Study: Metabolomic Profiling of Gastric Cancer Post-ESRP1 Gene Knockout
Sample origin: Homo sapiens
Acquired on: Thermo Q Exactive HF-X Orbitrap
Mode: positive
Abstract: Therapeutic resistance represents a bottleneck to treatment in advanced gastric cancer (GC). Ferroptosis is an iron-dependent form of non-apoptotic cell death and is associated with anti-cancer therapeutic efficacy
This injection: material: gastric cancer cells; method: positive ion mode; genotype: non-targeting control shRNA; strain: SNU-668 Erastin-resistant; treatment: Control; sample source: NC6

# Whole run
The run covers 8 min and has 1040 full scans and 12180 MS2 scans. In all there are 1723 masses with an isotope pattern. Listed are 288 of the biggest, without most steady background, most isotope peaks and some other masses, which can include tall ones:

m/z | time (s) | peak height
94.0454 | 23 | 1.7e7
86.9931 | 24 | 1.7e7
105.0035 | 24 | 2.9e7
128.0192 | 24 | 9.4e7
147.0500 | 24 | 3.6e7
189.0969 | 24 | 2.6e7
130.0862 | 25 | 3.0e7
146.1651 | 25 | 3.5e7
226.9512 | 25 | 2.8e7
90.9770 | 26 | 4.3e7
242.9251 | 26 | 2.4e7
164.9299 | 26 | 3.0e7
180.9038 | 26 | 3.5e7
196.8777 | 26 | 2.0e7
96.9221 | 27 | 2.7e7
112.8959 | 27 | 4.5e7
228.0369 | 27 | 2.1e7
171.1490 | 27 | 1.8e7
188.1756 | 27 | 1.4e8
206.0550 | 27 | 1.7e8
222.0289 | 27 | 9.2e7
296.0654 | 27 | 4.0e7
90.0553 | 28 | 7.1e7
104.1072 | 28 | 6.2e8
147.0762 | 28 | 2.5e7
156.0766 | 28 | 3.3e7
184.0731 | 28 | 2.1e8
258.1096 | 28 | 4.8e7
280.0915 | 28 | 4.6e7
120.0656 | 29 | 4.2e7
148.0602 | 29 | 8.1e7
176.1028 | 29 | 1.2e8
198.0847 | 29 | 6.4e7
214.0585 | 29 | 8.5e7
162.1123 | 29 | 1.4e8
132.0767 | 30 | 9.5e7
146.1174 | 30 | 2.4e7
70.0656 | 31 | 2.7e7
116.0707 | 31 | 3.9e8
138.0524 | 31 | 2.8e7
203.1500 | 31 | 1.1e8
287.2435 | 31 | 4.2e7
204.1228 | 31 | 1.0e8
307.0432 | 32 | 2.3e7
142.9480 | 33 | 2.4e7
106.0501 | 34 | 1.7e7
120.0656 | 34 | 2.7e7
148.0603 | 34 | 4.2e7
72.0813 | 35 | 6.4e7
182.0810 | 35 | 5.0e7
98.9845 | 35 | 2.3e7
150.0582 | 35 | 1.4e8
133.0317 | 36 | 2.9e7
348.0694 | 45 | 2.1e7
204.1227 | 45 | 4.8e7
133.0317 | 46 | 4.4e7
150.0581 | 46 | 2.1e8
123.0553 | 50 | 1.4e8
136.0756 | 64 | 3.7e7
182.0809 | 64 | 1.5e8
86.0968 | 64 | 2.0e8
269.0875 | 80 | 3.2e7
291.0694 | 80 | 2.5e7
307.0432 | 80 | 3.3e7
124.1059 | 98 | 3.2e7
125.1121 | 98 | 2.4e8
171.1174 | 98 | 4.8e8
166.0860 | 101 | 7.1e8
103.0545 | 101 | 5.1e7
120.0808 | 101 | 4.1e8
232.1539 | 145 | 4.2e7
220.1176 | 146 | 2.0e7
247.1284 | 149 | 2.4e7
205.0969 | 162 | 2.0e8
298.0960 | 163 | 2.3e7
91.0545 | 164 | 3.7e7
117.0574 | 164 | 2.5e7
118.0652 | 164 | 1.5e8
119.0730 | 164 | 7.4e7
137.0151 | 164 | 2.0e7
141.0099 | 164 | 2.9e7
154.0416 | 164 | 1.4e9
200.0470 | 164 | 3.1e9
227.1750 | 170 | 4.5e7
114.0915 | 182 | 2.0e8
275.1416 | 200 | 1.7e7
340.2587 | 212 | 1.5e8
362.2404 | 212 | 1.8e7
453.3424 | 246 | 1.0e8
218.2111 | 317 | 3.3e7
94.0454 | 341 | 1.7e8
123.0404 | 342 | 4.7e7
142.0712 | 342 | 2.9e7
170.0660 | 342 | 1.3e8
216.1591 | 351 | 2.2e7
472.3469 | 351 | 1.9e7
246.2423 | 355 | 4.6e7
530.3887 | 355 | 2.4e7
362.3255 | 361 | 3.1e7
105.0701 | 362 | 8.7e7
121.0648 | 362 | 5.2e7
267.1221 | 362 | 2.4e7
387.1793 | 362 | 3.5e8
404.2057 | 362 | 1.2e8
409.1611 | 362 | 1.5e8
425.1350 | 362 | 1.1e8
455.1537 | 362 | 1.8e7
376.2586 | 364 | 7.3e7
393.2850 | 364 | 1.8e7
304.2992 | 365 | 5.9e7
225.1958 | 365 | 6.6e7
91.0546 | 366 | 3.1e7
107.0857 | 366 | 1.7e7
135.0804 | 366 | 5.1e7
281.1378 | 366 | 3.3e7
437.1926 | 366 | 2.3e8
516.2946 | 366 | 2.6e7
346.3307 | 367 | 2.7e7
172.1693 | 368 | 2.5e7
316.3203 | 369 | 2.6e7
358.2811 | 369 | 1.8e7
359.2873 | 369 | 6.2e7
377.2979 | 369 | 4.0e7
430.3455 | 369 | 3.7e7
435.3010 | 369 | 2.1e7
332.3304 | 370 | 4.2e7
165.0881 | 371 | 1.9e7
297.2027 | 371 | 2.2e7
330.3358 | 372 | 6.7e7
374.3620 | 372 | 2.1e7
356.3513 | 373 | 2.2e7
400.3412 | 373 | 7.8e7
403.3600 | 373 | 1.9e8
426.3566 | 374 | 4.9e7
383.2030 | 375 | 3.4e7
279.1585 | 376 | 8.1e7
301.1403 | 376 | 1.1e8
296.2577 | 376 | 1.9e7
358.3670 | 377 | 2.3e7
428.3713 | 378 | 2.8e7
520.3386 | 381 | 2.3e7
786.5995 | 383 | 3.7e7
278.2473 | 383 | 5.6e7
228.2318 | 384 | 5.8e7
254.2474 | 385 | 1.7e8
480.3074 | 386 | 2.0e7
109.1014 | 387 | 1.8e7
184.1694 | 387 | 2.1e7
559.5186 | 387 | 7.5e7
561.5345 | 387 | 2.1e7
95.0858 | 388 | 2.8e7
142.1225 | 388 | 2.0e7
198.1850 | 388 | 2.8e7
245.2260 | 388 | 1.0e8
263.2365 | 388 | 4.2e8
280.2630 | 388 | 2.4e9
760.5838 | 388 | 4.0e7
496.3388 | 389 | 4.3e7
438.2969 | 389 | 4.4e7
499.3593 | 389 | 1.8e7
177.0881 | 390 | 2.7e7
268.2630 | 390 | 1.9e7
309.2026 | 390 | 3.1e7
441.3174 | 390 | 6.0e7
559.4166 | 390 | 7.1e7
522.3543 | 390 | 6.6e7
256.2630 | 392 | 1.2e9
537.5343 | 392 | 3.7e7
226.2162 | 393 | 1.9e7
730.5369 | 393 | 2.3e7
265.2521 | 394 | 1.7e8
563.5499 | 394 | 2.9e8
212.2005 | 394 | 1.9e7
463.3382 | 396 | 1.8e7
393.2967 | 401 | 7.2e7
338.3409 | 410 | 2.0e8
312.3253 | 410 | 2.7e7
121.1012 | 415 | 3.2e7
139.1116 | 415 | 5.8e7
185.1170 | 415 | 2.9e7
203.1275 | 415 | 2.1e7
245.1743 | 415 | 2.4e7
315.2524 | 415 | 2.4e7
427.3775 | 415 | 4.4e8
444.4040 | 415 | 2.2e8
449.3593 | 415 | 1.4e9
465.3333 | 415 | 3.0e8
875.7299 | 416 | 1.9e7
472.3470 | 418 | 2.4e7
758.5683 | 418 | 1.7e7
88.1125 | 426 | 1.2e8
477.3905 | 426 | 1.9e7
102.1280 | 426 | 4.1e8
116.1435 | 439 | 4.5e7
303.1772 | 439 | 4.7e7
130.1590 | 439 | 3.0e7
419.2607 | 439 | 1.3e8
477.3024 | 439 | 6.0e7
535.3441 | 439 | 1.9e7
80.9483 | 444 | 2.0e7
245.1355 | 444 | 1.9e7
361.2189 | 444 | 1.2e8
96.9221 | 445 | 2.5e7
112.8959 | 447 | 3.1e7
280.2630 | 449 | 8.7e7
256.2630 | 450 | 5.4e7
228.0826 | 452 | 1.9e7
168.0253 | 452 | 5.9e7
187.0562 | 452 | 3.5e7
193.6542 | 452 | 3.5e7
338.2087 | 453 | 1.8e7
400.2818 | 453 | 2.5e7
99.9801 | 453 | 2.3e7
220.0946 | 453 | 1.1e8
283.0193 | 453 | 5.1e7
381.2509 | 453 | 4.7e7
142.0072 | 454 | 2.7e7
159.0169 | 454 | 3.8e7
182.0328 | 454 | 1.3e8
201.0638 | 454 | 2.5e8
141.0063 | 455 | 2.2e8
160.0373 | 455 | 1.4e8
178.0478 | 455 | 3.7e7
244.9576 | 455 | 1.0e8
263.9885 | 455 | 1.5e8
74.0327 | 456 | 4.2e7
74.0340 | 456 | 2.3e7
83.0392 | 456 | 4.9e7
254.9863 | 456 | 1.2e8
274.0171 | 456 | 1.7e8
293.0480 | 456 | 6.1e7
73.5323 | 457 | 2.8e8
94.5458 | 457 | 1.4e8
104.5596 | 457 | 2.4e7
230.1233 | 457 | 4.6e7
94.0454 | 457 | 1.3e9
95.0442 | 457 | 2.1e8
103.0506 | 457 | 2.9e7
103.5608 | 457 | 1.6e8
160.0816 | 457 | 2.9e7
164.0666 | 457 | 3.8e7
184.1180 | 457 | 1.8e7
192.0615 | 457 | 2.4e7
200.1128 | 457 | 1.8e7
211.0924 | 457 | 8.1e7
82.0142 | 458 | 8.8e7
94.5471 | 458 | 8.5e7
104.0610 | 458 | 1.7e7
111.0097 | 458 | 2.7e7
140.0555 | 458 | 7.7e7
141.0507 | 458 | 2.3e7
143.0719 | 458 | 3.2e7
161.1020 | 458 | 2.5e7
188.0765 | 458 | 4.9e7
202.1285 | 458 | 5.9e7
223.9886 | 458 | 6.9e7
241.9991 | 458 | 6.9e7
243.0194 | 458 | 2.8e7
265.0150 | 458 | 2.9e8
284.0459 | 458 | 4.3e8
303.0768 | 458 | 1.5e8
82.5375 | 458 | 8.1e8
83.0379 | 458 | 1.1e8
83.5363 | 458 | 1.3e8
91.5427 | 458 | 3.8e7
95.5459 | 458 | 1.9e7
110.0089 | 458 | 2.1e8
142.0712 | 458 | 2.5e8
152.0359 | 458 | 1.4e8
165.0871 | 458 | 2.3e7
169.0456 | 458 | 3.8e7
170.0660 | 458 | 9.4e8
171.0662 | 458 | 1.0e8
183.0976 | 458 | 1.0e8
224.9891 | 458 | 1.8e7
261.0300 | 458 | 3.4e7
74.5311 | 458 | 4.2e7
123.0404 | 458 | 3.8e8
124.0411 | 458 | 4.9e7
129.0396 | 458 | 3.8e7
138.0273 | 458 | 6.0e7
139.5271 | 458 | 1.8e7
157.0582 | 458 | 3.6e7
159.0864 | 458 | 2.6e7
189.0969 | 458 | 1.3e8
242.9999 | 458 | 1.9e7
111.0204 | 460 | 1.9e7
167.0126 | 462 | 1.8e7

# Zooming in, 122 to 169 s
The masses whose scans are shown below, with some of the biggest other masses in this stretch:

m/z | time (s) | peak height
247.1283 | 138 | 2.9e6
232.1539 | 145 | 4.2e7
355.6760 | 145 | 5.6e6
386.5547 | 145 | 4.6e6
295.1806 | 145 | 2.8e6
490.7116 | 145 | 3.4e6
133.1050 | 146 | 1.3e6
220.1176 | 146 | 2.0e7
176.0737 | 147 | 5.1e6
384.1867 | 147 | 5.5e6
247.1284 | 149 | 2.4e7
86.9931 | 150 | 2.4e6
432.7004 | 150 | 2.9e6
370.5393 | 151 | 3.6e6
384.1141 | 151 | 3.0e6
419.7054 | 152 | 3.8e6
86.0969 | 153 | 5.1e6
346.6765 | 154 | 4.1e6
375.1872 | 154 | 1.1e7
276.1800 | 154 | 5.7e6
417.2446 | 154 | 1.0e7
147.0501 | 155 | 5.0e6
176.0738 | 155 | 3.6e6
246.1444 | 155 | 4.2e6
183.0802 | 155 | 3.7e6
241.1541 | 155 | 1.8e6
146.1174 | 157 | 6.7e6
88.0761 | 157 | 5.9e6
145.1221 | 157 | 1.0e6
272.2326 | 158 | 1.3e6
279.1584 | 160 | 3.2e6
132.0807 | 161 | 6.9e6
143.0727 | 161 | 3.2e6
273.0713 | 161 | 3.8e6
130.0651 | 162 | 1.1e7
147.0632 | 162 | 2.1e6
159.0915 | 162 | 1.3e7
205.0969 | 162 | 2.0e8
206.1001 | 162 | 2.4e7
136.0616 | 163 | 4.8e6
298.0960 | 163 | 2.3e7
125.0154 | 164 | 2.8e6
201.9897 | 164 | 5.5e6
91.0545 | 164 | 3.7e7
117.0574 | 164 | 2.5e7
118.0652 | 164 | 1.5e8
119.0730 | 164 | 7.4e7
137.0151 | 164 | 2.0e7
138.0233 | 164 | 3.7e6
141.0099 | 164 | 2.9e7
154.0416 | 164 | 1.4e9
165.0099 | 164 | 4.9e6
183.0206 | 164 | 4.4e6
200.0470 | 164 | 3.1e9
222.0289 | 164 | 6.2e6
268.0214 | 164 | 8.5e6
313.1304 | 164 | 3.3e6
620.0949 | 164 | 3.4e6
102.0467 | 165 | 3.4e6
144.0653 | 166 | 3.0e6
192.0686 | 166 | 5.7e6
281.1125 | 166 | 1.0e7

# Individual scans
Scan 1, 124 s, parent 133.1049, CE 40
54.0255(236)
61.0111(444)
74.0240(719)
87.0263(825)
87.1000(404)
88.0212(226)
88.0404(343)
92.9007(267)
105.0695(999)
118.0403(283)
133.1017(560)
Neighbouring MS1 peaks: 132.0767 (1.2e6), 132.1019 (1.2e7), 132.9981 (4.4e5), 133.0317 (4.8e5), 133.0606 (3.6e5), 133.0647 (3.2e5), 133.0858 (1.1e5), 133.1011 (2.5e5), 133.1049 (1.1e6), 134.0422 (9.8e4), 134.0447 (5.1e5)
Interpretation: Ion formula C6H14NO2+; adduct and structure open. The selected precursor is its M+1 isotope peak. The spectrum may be mixed.

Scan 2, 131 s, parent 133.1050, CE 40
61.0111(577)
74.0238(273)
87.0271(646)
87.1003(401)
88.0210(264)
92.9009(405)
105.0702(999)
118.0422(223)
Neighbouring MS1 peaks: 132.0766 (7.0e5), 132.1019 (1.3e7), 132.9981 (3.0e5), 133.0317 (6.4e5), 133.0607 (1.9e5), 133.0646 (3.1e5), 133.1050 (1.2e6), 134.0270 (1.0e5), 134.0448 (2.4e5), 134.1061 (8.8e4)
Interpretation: Ion formula C6H14NO2+; adduct and structure open. The selected precursor is its M+1 isotope peak. The spectrum may be mixed.

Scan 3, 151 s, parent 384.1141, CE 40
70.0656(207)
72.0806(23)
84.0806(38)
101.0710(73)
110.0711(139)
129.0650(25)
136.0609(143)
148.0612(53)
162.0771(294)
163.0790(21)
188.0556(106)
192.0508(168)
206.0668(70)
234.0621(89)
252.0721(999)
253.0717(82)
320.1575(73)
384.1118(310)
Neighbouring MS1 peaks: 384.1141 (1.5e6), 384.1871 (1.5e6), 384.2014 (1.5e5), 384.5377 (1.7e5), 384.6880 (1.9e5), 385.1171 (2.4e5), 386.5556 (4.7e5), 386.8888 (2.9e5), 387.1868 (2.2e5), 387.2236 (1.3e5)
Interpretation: Formula C14H17N5O8, ion [M+H]+. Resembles S-N6-succinyladenosine (C1(n2cnc3c(NC(CC(=O)O)C(=O)O)ncnc32)OC(CO)C(O)C1O) but not peak for peak; possibly an isomer.
Assigned peaks: 136.0609 C4H10NO4+; 188.0556 C7H10NO5+; 192.0508 C6H10NO6+; 234.0621 C9H8N5O3+; 384.1118 C14H18N5O8+ precursor

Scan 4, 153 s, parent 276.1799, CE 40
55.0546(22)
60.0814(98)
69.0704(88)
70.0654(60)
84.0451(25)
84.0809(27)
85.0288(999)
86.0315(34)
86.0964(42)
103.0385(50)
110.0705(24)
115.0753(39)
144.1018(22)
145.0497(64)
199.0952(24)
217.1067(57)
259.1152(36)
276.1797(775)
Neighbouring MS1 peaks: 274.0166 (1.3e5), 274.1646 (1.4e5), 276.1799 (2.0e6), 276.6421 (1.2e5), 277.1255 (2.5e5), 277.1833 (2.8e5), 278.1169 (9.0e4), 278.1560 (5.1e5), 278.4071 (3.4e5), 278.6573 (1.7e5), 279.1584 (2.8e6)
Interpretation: Lipid: CAR 6:0;O (C13H25NO5, [M+H]+). The places of the oxygens and of any double bond are not determined.
Assigned peaks: 60.0814 C3H10N+; 69.0704 C5H9+; 70.0654 C4H8N+; 85.0288 C4H5O2+; 86.0964 C5H12N+; 103.0385 C4H7O3+; 145.0497 C6H9O4+; 217.1067 C10H17O5+; 276.1797 C13H26NO5+ precursor

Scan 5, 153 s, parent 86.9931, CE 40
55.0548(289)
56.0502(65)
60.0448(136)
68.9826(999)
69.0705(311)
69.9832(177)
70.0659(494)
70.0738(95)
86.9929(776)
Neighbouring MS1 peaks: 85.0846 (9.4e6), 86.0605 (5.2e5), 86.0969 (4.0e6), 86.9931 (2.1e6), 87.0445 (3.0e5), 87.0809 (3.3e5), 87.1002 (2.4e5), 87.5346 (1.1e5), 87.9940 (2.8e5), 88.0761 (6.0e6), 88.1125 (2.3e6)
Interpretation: Neutral losses: H2O to 68.9826. Formula: undetermined. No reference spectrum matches.

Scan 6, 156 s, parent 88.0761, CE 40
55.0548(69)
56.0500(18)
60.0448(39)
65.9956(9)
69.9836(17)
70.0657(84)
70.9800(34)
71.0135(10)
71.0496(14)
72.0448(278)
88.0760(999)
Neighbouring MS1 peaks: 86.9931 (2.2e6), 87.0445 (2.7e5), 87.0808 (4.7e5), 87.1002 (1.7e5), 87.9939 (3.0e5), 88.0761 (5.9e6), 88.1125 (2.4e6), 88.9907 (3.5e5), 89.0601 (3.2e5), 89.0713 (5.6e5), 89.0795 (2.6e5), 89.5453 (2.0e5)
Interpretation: Ion formula C4H10NO+; adduct and structure open. Estimated probability 0.92.
Chance of each structure for C4H9NO [M+H]+: Isobutyramide, CC(C)C(N)=O, p=0.34; Dimethylacetamide, CC(=O)N(C)C, p=0.17; Butyramide, CCCC(N)=O, p=0.13; 2-amino-2-methylcyclopropan-1-ol, CC1(N)CC1O, p=0.04; butanal oxime, CCCC=NO, p=0.04; other, p=0.28
Assigned peaks: 56.0500 C3H6N+; 60.0448 C2H6NO+; 70.0657 C4H8N+; 71.0496 C4H7O+; 72.0448 C3H6NO+; 88.0760 C4H10NO+ precursor

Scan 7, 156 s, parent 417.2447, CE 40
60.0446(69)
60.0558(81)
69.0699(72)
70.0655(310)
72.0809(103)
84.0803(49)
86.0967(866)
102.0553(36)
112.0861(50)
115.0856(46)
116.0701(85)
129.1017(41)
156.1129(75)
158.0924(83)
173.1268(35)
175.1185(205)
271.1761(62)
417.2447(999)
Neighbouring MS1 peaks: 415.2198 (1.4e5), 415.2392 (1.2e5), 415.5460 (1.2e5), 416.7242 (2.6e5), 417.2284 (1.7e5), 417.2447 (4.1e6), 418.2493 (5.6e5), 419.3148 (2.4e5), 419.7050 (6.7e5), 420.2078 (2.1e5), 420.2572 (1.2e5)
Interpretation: Ion C17H33N6O6+, likely [M+H]+ of C17H32N6O6; structure open. Estimated probability 1.00. Likely class: Polypeptides.
Assigned peaks: 60.0446 C2H6NO+; 69.0699 C5H9+; 70.0655 C4H8N+; 72.0809 C4H10N+; 84.0803 C5H10N+; 86.0967 C5H12N+; 102.0553 C4H8NO2+; 112.0861 C5H10N3+; 116.0701 C5H10NO2+; 129.1017 C6H13N2O+; 156.1129 C7H14N3O+; 158.0924 C6H12N3O2+; 175.1185 C6H15N4O2+; 271.1761 C12H23N4O3+; 417.2447 C17H33N6O6+ precursor

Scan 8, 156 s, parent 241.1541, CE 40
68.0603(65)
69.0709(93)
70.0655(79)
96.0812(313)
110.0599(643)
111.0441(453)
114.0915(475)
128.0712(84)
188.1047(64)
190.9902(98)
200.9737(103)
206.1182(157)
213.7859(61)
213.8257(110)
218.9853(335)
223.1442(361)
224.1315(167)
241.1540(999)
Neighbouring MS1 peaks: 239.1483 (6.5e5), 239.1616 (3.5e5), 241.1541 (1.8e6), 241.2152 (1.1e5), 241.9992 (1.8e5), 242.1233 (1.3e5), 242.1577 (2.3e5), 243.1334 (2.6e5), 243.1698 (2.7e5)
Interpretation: Ion formula C12H21N2O3+; adduct and structure open. Estimated probability 1.00.
Assigned peaks: 69.0709 C5H9+; 70.0655 C4H8N+; 96.0812 C6H10N+; 110.0599 C6H8NO+; 111.0441 C6H7O2+; 114.0915 C6H12NO+; 128.0712 C6H10NO2+; 206.1182 C12H16NO2+; 223.1442 C12H19N2O2+; 241.1540 C12H21N2O3+ precursor

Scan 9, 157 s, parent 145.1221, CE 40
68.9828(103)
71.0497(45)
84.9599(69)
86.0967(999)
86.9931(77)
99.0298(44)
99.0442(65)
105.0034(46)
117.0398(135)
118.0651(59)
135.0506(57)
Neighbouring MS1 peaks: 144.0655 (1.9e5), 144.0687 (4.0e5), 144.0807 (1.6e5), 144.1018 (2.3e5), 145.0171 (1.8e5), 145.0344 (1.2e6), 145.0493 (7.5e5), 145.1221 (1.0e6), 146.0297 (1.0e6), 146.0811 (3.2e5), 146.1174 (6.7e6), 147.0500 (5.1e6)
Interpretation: Fragments with one fitting formula: 86.0967 C5H12N+. Formula: undetermined. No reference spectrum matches. The spectrum may be mixed.

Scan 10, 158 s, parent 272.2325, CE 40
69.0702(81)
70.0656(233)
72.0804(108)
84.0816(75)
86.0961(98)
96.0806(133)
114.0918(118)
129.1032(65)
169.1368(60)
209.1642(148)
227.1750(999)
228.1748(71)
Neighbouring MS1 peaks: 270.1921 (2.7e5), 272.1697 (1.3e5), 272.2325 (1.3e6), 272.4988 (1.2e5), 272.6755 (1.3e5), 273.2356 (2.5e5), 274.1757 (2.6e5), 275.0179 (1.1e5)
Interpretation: Neutral losses: C2H7N to 227.1750. Formula candidates: C14H30N3O2+, score 0.88. The first would be C14H29N3O2 as [M+H]+. Assuming C14H30N3O2+: peaks explained: 227.1750 C12H23N2O2+, 209.1642 C12H21N2O+, 129.1032 C6H13N2O+, 114.0918 C6H12NO+, 96.0806 C6H10N+, 86.0961 C5H12N+, 84.0816 C5H10N+, 72.0804 C4H10N+, 70.0656 C4H8N+, 69.0702 C5H9+. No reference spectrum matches.

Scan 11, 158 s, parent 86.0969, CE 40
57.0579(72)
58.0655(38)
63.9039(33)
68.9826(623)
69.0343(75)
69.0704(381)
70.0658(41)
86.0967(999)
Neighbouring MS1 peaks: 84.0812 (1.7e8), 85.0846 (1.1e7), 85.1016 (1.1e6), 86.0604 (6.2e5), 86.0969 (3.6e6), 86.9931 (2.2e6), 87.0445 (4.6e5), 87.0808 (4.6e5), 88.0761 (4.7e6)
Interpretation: Ion C5H12N+, likely [M+H]+ of C5H11N; structure open.

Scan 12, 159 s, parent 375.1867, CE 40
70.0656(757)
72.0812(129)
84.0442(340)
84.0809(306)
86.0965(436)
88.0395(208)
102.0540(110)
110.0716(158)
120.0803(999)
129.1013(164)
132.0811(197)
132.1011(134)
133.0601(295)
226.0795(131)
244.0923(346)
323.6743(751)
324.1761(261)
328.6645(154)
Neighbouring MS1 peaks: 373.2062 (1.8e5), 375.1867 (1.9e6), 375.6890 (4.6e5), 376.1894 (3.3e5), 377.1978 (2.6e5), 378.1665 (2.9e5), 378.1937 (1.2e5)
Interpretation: Best ion formula, uncertain: C15H27N4O7+. This spectrum alone may not be enough to confirm it. Estimated probability 0.78.
Chance of each structure for C15H26N4O7 [M+H]+: Leu-Asn-Glu, CC(C)CC(N)C(=O)NC(CC(N)=O)C(=O)NC(CCC(=O)O)C(=O)O, p=0.19; Ile-Asn-Glu, CCC(C)C(N)C(=O)NC(CC(N)=O)C(=O)NC(CCC(=O)O)C(=O)O, p=0.04; other, p=0.77
Assigned peaks: 70.0656 C4H8N+; 72.0812 C4H10N+; 84.0442 C4H6NO+; 84.0809 C5H10N+; 86.0965 C5H12N+; 88.0395 C3H6NO2+; 110.0716 C5H8N3+; 120.0803 C8H10N+; 132.0811 C9H10N+; 132.1011 C6H14NO2+; 133.0601 C4H9N2O3+; 244.0923 C9H14N3O5+

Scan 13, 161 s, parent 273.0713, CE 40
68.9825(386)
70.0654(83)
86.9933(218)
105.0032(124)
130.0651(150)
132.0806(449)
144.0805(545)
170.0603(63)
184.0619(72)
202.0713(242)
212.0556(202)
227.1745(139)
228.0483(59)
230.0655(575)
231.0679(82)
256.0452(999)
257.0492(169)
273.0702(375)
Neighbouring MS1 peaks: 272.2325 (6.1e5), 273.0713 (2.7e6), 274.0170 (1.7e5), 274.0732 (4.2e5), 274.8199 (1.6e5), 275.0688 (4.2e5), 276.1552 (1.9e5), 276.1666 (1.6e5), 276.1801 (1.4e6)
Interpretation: Neutral losses: NH3 to 256.0452, HNCO to 230.0655. Formula candidates: C10H13N2O7+, score 0.93. The first would be C10H12N2O7 as [M+H]+. Assuming C10H13N2O7+: assigned product ions: 256.0452 C10H10NO7+, 230.0655 C9H12NO6+, 212.0556 C9H10NO5+, 202.0713 C8H12NO5+, 132.0806 C9H10N+, 130.0651 C9H8N+, 70.0654 C4H8N+. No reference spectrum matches.

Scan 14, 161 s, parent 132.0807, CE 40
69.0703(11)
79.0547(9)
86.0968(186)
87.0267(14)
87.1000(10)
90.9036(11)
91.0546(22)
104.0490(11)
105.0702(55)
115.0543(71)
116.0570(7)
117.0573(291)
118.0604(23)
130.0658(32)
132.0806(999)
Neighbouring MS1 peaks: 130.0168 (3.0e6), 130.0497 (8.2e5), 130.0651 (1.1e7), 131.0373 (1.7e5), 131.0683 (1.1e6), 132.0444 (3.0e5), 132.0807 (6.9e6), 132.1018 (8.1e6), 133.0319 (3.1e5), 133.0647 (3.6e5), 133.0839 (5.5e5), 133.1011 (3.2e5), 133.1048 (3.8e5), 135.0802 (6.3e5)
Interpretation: Ion formula C9H10N+; adduct and structure open. Estimated probability 1.00. Likely class: Indoles and derivatives.
Assigned peaks: 91.0546 C7H7+; 105.0702 C8H9+; 115.0543 C9H7+; 117.0573 C8H7N+•; 132.0806 C9H10N+ precursor

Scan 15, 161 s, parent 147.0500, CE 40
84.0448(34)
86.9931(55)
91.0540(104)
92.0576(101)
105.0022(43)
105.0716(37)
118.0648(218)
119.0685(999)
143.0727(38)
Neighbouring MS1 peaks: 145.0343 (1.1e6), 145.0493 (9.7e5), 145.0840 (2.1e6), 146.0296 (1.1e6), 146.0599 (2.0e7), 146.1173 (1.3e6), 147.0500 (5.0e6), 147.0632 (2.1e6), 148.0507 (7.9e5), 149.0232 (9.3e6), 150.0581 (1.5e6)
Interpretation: Formula: undetermined. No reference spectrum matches.

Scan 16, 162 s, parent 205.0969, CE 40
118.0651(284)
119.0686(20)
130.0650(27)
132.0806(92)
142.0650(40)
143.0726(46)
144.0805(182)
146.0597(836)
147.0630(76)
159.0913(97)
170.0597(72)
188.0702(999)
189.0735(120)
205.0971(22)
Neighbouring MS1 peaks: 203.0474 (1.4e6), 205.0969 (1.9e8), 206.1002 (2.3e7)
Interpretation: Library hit: Tryptophan; C11H12N2O2; [M+H]+; NC(Cc1c[nH]c2ccccc12)C(=O)O. Ambiguous: O=C(O)CNCc1c[nH]c2ccccc12 fits too. Belongs to Organoheterocyclic compounds / Indoles and derivatives.
Assigned peaks: 118.0651 C8H8N+; 130.0650 C9H8N+; 132.0806 C9H10N+; 142.0650 C10H8N+; 144.0805 C10H10N+; 146.0597 C9H8NO+; 159.0913 C10H11N2+; 170.0597 C11H8NO+; 188.0702 C11H10NO2+; 205.0971 C11H13N2O2+ precursor

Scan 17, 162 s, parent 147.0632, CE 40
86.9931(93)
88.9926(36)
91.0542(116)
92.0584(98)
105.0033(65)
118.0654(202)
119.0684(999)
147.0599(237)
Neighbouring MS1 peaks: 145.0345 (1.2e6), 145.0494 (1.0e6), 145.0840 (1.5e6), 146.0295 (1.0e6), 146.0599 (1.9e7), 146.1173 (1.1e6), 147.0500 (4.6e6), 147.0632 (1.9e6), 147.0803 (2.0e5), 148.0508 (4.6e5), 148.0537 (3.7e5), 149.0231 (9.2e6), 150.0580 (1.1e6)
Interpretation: Ion formula C9H8NO+; adduct and structure open. The selected precursor is its M+1 isotope peak. The spectrum may be mixed.

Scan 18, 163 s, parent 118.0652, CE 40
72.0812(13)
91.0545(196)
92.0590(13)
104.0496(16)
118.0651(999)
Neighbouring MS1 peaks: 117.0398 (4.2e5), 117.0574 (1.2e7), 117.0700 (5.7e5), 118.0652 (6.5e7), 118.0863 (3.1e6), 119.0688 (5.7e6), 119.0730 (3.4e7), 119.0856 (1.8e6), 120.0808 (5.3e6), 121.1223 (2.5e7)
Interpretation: Ion formula C8H8N+; adduct and structure open. Estimated probability 0.98.
Assigned peaks: 91.0545 C7H7+; 104.0496 C7H6N+; 118.0651 C8H8N+ precursor

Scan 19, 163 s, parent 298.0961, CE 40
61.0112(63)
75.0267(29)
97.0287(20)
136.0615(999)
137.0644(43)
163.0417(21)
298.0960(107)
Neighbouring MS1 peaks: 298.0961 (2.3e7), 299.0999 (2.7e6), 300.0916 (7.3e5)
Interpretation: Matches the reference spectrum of 5'-methylthioadenosine. Formula C11H15N5O3S, ion [M+H]+, structure CSCC1OC(n2cnc3c(N)ncnc32)C(O)C1O. Belongs to Nucleosides, nucleotides, and analogues / 5-deoxyribonucleosides.
Assigned peaks: 61.0112 C2H5S+; 75.0267 C3H7S+; 97.0287 C5H5O2+; 136.0615 C5H6N5+ protonated adenine; 163.0417 C6H11O3S+ from *C1OC(CSC)C(O)C1O; 298.0960 C11H16N5O3S+ precursor

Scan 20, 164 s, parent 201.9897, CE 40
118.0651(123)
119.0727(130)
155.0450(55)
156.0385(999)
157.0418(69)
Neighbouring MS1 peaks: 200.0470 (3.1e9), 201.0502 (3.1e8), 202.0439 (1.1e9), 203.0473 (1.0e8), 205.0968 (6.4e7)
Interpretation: Formula: undetermined. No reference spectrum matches. The spectrum may be mixed.

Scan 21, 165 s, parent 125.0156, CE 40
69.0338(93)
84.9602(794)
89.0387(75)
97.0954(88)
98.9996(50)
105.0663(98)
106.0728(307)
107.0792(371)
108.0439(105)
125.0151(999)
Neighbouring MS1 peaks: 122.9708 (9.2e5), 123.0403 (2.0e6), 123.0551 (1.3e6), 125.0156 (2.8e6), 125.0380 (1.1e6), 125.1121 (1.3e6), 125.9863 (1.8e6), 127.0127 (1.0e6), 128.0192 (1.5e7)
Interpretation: Fragments with one fitting formula: 89.0387 C7H5+. Formula: undetermined. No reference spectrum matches.

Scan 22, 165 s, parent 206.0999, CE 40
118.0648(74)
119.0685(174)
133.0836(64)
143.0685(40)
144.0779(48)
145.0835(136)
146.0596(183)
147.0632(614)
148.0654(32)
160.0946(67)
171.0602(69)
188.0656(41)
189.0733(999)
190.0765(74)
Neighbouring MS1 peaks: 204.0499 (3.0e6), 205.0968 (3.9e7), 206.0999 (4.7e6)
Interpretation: Ion formula C11H13N2O2+; adduct and structure open. The selected precursor is its M+1 isotope peak.

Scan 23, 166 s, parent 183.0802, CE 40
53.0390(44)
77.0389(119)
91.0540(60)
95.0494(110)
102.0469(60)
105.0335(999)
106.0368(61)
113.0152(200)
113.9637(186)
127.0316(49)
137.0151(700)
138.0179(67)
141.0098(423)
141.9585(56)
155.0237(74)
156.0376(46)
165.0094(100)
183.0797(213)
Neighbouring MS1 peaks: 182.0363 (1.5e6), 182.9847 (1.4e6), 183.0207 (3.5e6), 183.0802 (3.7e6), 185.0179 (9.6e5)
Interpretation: Tentatively Benzophenone, O=C(c1ccccc1)c1ccccc1 (C13H10O, [M+H]+). Some main peaks are unassigned, so the spectrum may be mixed. The spectrum may be mixed.

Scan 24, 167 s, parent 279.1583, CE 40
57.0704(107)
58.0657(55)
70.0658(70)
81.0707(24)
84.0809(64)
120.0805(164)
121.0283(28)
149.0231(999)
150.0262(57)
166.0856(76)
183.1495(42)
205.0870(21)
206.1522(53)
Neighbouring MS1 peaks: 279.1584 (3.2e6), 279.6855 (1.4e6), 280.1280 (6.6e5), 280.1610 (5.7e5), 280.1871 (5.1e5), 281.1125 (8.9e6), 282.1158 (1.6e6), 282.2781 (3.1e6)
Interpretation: Formula candidates: C16H23O4+, score 0.78. The first would be C16H22O4 as [M+H]+. Assuming C16H23O4+: fragments: 149.0231 C8H5O3+, 57.0704 C4H9+. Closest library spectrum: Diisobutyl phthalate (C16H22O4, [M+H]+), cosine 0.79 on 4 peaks; too weak to name it.

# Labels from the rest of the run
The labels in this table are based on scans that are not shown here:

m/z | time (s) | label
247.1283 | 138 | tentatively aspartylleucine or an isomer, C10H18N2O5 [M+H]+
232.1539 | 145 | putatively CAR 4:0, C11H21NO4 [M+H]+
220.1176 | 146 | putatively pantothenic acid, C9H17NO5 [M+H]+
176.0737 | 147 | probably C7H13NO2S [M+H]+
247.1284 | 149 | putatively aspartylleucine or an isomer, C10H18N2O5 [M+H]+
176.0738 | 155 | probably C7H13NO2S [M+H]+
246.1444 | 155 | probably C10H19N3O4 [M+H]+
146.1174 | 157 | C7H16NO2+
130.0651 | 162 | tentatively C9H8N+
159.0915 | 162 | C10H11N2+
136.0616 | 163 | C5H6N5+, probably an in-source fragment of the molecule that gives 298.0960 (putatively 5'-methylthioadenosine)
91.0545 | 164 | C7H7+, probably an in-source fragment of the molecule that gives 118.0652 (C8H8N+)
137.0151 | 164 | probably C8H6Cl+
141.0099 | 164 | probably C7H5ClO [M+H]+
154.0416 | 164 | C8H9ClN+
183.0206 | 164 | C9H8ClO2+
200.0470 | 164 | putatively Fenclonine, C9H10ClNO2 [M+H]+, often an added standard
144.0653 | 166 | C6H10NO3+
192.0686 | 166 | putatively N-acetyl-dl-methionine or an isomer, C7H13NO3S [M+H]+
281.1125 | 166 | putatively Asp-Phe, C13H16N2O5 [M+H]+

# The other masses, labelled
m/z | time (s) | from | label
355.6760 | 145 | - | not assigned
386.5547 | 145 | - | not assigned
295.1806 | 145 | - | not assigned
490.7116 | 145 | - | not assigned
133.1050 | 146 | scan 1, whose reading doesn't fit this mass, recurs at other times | not assigned (perhaps background, or a peak's tail)
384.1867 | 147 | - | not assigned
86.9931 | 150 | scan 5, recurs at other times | not assigned (perhaps background, or a peak's tail)
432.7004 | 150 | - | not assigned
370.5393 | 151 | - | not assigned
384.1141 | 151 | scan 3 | tentatively S-N6-succinyladenosine or an isomer, C14H17N5O8 [M+H]+
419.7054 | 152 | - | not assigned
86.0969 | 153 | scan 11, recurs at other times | probably C5H11N [M+H]+ (perhaps background, or a peak's tail)
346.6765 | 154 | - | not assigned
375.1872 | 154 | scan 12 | tentatively C15H27N4O7+
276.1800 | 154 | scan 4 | CAR 6:0;O, C13H25NO5 [M+H]+
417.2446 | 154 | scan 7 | probably C17H32N6O6 [M+H]+
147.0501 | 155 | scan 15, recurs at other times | not assigned (perhaps background, or a peak's tail)
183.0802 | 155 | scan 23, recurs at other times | tentatively Benzophenone, C13H10O [M+H]+ (the spectrum may be mixed), usually a lab contaminant (perhaps background, or a peak's tail)
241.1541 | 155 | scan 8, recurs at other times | C12H21N2O3+ (perhaps background, or a peak's tail)
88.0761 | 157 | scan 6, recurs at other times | C4H10NO+ (perhaps background, or a peak's tail)
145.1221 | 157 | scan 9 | not assigned
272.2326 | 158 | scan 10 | not assigned
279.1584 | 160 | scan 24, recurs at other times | not assigned (perhaps background, or a peak's tail)
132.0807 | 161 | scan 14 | C9H10N+
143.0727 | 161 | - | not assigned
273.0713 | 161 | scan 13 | not assigned
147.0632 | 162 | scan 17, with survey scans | probably an isotope peak of 146.0599
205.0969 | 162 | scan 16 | putatively Tryptophan or an isomer, C11H12N2O2 [M+H]+
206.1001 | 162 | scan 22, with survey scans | probably an isotope peak of 205.0969
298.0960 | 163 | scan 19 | putatively 5'-methylthioadenosine, C11H15N5O3S [M+H]+
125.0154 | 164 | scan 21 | not assigned
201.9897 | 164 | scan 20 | not assigned
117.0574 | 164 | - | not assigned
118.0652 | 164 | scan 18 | C8H8N+
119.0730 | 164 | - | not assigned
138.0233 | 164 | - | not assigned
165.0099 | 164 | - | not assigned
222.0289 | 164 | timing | probably [M+Na]+ of the molecule that gives 200.0470 (putatively Fenclonine), often an added standard
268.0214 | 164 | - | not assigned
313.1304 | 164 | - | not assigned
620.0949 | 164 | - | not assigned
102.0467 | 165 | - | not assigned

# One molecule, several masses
- At 163 s, 2 masses probably come from one molecule, putatively 5'-methylthioadenosine (C11H15N5O3S): 298.0960 [M+H]+ and 136.0616 fragment.
- At 164 s, 2 masses probably come from one molecule, putatively Fenclonine (C9H10ClNO2), often an added standard: 200.0470 [M+H]+ and 222.0289 [M+Na]+.